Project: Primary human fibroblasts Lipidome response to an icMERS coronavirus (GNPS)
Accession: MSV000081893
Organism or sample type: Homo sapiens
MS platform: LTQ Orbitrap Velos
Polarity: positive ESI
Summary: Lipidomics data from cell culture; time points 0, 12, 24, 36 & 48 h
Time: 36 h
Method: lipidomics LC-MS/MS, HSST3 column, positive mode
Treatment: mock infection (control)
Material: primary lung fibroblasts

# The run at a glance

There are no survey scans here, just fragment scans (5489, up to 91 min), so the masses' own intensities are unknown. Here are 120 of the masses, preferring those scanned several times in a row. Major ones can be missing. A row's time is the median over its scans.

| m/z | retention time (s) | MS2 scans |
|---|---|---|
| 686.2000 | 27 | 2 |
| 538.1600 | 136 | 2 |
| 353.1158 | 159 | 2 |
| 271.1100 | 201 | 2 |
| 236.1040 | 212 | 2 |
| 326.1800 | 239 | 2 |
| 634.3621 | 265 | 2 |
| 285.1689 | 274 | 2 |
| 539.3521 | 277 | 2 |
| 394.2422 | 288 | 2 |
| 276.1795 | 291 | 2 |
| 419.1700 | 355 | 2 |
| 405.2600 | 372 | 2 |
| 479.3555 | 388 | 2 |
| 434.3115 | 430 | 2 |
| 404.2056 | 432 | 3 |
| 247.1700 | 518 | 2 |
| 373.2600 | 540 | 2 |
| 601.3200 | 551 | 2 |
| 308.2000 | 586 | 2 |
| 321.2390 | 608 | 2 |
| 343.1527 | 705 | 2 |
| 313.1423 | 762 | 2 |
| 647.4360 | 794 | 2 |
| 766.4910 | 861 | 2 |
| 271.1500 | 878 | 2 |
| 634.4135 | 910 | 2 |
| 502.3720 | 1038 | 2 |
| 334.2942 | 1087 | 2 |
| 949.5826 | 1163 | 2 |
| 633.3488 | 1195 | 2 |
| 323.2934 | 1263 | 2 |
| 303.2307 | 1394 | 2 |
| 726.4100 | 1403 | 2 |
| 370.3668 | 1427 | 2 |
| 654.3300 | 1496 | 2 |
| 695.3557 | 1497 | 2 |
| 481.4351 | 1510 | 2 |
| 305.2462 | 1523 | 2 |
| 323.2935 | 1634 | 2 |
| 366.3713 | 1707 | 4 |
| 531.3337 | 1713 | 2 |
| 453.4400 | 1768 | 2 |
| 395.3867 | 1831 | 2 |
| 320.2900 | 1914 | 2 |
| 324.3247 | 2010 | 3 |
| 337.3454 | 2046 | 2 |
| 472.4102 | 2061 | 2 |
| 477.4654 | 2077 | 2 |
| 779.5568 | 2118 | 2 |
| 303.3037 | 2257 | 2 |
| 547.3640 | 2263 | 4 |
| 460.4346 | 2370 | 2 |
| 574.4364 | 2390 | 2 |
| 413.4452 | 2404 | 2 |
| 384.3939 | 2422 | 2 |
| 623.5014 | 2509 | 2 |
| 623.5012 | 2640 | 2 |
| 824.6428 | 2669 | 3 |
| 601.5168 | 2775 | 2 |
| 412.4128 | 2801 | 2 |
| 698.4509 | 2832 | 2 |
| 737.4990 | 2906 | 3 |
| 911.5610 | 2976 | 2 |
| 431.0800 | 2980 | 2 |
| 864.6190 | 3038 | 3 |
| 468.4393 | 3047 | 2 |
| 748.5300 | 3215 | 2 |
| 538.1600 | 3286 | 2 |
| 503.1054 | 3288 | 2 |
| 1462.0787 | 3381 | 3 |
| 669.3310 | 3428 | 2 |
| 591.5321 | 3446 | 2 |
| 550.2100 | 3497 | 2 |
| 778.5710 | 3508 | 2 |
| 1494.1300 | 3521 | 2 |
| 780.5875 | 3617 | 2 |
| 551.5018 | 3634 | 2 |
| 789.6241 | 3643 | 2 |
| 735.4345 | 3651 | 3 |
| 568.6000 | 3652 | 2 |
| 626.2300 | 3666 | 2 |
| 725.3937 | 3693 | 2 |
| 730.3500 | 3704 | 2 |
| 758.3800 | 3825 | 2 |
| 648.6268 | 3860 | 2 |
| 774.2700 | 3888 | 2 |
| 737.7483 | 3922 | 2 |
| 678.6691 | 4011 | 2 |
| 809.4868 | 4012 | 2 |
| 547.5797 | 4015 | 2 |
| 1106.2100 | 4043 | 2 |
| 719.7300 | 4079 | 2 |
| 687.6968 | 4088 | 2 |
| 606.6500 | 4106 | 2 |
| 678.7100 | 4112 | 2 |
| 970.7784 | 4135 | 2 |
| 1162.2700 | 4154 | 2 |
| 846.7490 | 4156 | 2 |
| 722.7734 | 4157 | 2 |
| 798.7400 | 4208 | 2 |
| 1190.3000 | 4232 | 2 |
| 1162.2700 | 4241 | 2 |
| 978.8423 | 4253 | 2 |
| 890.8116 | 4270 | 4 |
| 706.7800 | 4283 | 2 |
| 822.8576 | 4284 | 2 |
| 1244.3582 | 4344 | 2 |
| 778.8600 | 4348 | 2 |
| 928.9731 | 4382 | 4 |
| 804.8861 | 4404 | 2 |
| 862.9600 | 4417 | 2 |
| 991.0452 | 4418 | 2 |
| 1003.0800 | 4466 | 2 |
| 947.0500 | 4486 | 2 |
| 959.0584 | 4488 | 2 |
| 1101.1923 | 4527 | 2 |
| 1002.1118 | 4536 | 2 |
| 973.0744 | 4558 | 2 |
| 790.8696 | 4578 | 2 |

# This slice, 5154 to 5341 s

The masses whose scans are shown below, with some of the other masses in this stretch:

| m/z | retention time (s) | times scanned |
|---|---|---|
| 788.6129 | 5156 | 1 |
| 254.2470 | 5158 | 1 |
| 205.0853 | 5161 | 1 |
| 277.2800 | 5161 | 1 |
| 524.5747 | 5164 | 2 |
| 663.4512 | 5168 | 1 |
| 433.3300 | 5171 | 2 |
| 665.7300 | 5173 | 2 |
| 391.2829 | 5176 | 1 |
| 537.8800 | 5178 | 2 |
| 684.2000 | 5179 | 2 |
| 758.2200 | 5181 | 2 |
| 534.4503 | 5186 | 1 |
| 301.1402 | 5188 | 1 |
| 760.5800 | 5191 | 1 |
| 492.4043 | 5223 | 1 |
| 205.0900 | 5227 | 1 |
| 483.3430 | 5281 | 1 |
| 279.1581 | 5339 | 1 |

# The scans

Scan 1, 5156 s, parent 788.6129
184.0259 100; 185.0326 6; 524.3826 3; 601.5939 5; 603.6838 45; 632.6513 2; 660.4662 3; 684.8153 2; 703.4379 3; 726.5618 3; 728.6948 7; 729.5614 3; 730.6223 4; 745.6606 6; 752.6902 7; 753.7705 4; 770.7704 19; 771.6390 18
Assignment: Ion formula probably C44H87NO8P+. A better scan would help confirm this.

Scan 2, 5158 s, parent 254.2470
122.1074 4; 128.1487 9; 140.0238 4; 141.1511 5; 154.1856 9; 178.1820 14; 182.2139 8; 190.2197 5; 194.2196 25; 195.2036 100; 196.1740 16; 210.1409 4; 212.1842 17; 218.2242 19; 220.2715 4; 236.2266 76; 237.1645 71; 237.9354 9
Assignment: Ion formula probably C16H32NO+. A better scan would help confirm this. Much of the strong signal is not assigned to this ion.

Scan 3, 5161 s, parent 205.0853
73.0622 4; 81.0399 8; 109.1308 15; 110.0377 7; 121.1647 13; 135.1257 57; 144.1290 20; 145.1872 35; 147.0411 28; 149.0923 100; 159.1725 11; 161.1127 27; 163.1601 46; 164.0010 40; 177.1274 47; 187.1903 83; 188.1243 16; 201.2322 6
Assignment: Ion formula probably C12H13O3+. A better scan would help confirm this. Much of the strong signal is not assigned to this ion.

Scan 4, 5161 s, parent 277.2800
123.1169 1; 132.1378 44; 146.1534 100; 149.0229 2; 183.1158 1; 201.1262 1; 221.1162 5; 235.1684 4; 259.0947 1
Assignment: No confident match or formula.

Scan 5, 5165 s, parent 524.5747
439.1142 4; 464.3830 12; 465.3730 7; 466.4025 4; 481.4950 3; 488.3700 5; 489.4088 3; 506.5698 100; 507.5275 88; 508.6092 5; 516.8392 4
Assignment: Ion formula probably C35H74NO+.

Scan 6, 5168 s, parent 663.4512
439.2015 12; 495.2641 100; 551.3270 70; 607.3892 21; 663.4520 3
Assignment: Likely Tris(2,4-di-tert-butylphenyl)phosphate, CC(C)(C)c1ccc(OP(=O)(Oc2ccc(C(C)(C)C)cc2C(C)(C)C)Oc2ccc(C(C)(C)C)cc2C(C)(C)C)c(C(C)(C)C)c1 or a close isomer (C42H63O4P, [M+H]+). Likely class: Organic phosphoric acids and derivatives.
Chance of each structure for C42H63O4P [M+H]+:
Tris(2,4-di-tert-butylphenyl)phosphate, CC(C)(C)c1ccc(OP(=O)(Oc2ccc(C(C)(C)C)cc2C(C)(C)C)Oc2ccc(C(C)(C)C)cc2C(C)(C)C)c(C(C)(C)C)c1, p=0.49
tris(3,5-ditert-butylphenyl) phosphate, CC(C)(C)c1cc(OP(=O)(Oc2cc(C(C)(C)C)cc(C(C)(C)C)c2)Oc2cc(C(C)(C)C)cc(C(C)(C)C)c2)cc(C(C)(C)C)c1, p=0.04
not listed, p=0.47
Annotated peaks:
439.2015 = C26H32O4P+
495.2641 = C30H40O4P+
551.3270 = C34H48O4P+
607.3892 = C38H56O4P+ loss of C4H8
663.4520 = C42H64O4P+ precursor

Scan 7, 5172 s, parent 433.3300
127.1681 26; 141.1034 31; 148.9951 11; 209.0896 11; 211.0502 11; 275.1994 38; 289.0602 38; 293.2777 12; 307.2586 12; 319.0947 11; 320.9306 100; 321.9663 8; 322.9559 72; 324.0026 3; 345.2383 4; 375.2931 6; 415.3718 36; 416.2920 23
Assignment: Ion formula probably C27H45O4+. Much of the strong signal is not assigned to this ion.

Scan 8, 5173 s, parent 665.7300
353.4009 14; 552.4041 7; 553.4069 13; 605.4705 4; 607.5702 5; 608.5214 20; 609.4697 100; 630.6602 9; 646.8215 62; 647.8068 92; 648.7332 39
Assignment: Reads as inorganic or metal-containing ion.

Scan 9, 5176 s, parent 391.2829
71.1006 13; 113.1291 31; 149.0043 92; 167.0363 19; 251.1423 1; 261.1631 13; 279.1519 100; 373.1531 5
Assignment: Likely formula C24H38O4 ([M+H]+, ion C24H39O4+). Much of the strong signal is not assigned to this ion.

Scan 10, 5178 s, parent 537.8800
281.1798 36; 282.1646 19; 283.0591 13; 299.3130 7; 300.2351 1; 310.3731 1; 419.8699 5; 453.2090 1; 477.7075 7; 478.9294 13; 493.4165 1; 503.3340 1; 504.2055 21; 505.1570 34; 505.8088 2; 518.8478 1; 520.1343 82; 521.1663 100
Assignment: Reads as inorganic or metal-containing ion. A better scan would help confirm this.

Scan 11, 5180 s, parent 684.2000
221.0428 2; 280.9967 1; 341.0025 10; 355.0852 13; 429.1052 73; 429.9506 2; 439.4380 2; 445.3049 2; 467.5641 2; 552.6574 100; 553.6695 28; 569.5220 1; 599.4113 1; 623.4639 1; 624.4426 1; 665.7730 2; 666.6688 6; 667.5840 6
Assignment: Reads as siloxane background ion. A better scan would help confirm this.

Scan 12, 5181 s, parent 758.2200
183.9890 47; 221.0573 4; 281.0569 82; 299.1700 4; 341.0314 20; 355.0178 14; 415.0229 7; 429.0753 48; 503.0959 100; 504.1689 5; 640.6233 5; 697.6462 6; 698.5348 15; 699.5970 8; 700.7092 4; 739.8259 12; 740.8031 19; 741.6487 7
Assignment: Reads as siloxane background ion. A better scan would help confirm this.

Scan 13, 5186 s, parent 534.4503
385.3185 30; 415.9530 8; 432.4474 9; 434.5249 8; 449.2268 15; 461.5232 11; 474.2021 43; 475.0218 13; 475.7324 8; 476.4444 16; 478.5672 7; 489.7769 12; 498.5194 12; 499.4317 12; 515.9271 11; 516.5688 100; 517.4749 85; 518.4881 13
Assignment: Ion formula probably C33H60NO4+. A better scan would help confirm this.

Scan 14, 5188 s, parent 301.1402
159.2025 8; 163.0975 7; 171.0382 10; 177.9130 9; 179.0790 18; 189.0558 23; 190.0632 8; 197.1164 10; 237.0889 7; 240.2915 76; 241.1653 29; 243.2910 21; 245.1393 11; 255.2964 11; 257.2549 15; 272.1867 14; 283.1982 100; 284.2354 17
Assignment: Ion formula probably C16H22NaO4+.

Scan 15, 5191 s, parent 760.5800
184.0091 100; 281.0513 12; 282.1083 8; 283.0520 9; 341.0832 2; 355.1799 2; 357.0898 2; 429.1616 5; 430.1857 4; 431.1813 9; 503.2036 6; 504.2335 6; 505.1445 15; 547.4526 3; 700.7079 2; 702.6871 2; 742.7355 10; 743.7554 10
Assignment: Ion formula probably C42H83NO8P+.

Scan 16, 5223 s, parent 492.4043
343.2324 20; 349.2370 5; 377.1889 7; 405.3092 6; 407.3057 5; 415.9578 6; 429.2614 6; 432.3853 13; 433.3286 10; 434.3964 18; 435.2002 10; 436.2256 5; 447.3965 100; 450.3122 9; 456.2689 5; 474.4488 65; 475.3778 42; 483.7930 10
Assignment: Mass differences fit NH3 to 475.3778, C2H4O2 to 432.3853.

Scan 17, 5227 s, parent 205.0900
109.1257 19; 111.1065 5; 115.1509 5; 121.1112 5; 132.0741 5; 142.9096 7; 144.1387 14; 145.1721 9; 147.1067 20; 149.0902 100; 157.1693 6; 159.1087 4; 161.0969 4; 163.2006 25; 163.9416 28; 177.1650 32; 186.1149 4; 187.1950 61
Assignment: Unassigned.

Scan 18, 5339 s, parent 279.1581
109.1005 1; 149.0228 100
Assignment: Likely formula C16H22O4 ([M+H]+, ion C16H23O4+). Likely class: Benzene and substituted derivatives.
Annotated peaks:
149.0228 = C8H5O3+

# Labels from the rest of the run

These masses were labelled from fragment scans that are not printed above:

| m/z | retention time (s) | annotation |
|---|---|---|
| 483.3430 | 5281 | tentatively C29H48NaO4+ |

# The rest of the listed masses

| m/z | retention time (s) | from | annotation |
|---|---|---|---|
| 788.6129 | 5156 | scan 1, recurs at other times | tentatively C44H87NO8P+ (perhaps background, or a peak's tail) |
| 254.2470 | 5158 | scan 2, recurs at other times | tentatively C16H32NO+ (the spectrum may be mixed) (perhaps background, or a peak's tail) |
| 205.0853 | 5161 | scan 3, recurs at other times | tentatively C12H13O3+ (the spectrum may be mixed) (perhaps background, or a peak's tail) |
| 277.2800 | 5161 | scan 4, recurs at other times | unassigned (perhaps background, or a peak's tail) |
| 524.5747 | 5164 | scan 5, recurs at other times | tentatively C35H74NO+ (perhaps background, or a peak's tail) |
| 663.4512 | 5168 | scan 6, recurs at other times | likely Tris(2,4-di-tert-butylphenyl)phosphate or an isomer, C42H63O4P [M+H]+, usually a lab contaminant (perhaps background, or a peak's tail) |
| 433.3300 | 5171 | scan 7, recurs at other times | tentatively C27H45O4+ (the spectrum may be mixed) (perhaps background, or a peak's tail) |
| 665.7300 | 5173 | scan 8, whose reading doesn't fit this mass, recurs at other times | unassigned (perhaps background, or a peak's tail) |
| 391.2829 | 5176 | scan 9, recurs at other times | probably C24H38O4 [M+H]+ (the spectrum may be mixed) (perhaps background, or a peak's tail) |
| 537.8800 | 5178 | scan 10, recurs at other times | probably an inorganic or metal-containing ion (perhaps background, or a peak's tail) |
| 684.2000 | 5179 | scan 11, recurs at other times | probably a siloxane background ion (perhaps background, or a peak's tail) |
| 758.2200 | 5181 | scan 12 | probably a siloxane background ion |
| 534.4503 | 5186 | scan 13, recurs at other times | tentatively C33H60NO4+ (perhaps background, or a peak's tail) |
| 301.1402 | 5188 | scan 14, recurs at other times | tentatively C16H22NaO4+ (perhaps background, or a peak's tail) |
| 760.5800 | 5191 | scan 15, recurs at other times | tentatively C42H83NO8P+ (perhaps background, or a peak's tail) |
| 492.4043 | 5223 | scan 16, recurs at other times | unassigned (perhaps background, or a peak's tail) |
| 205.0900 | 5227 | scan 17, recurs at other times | unassigned (perhaps background, or a peak's tail) |
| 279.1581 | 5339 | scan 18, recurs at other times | probably C16H22O4 [M+H]+ (perhaps background, or a peak's tail) |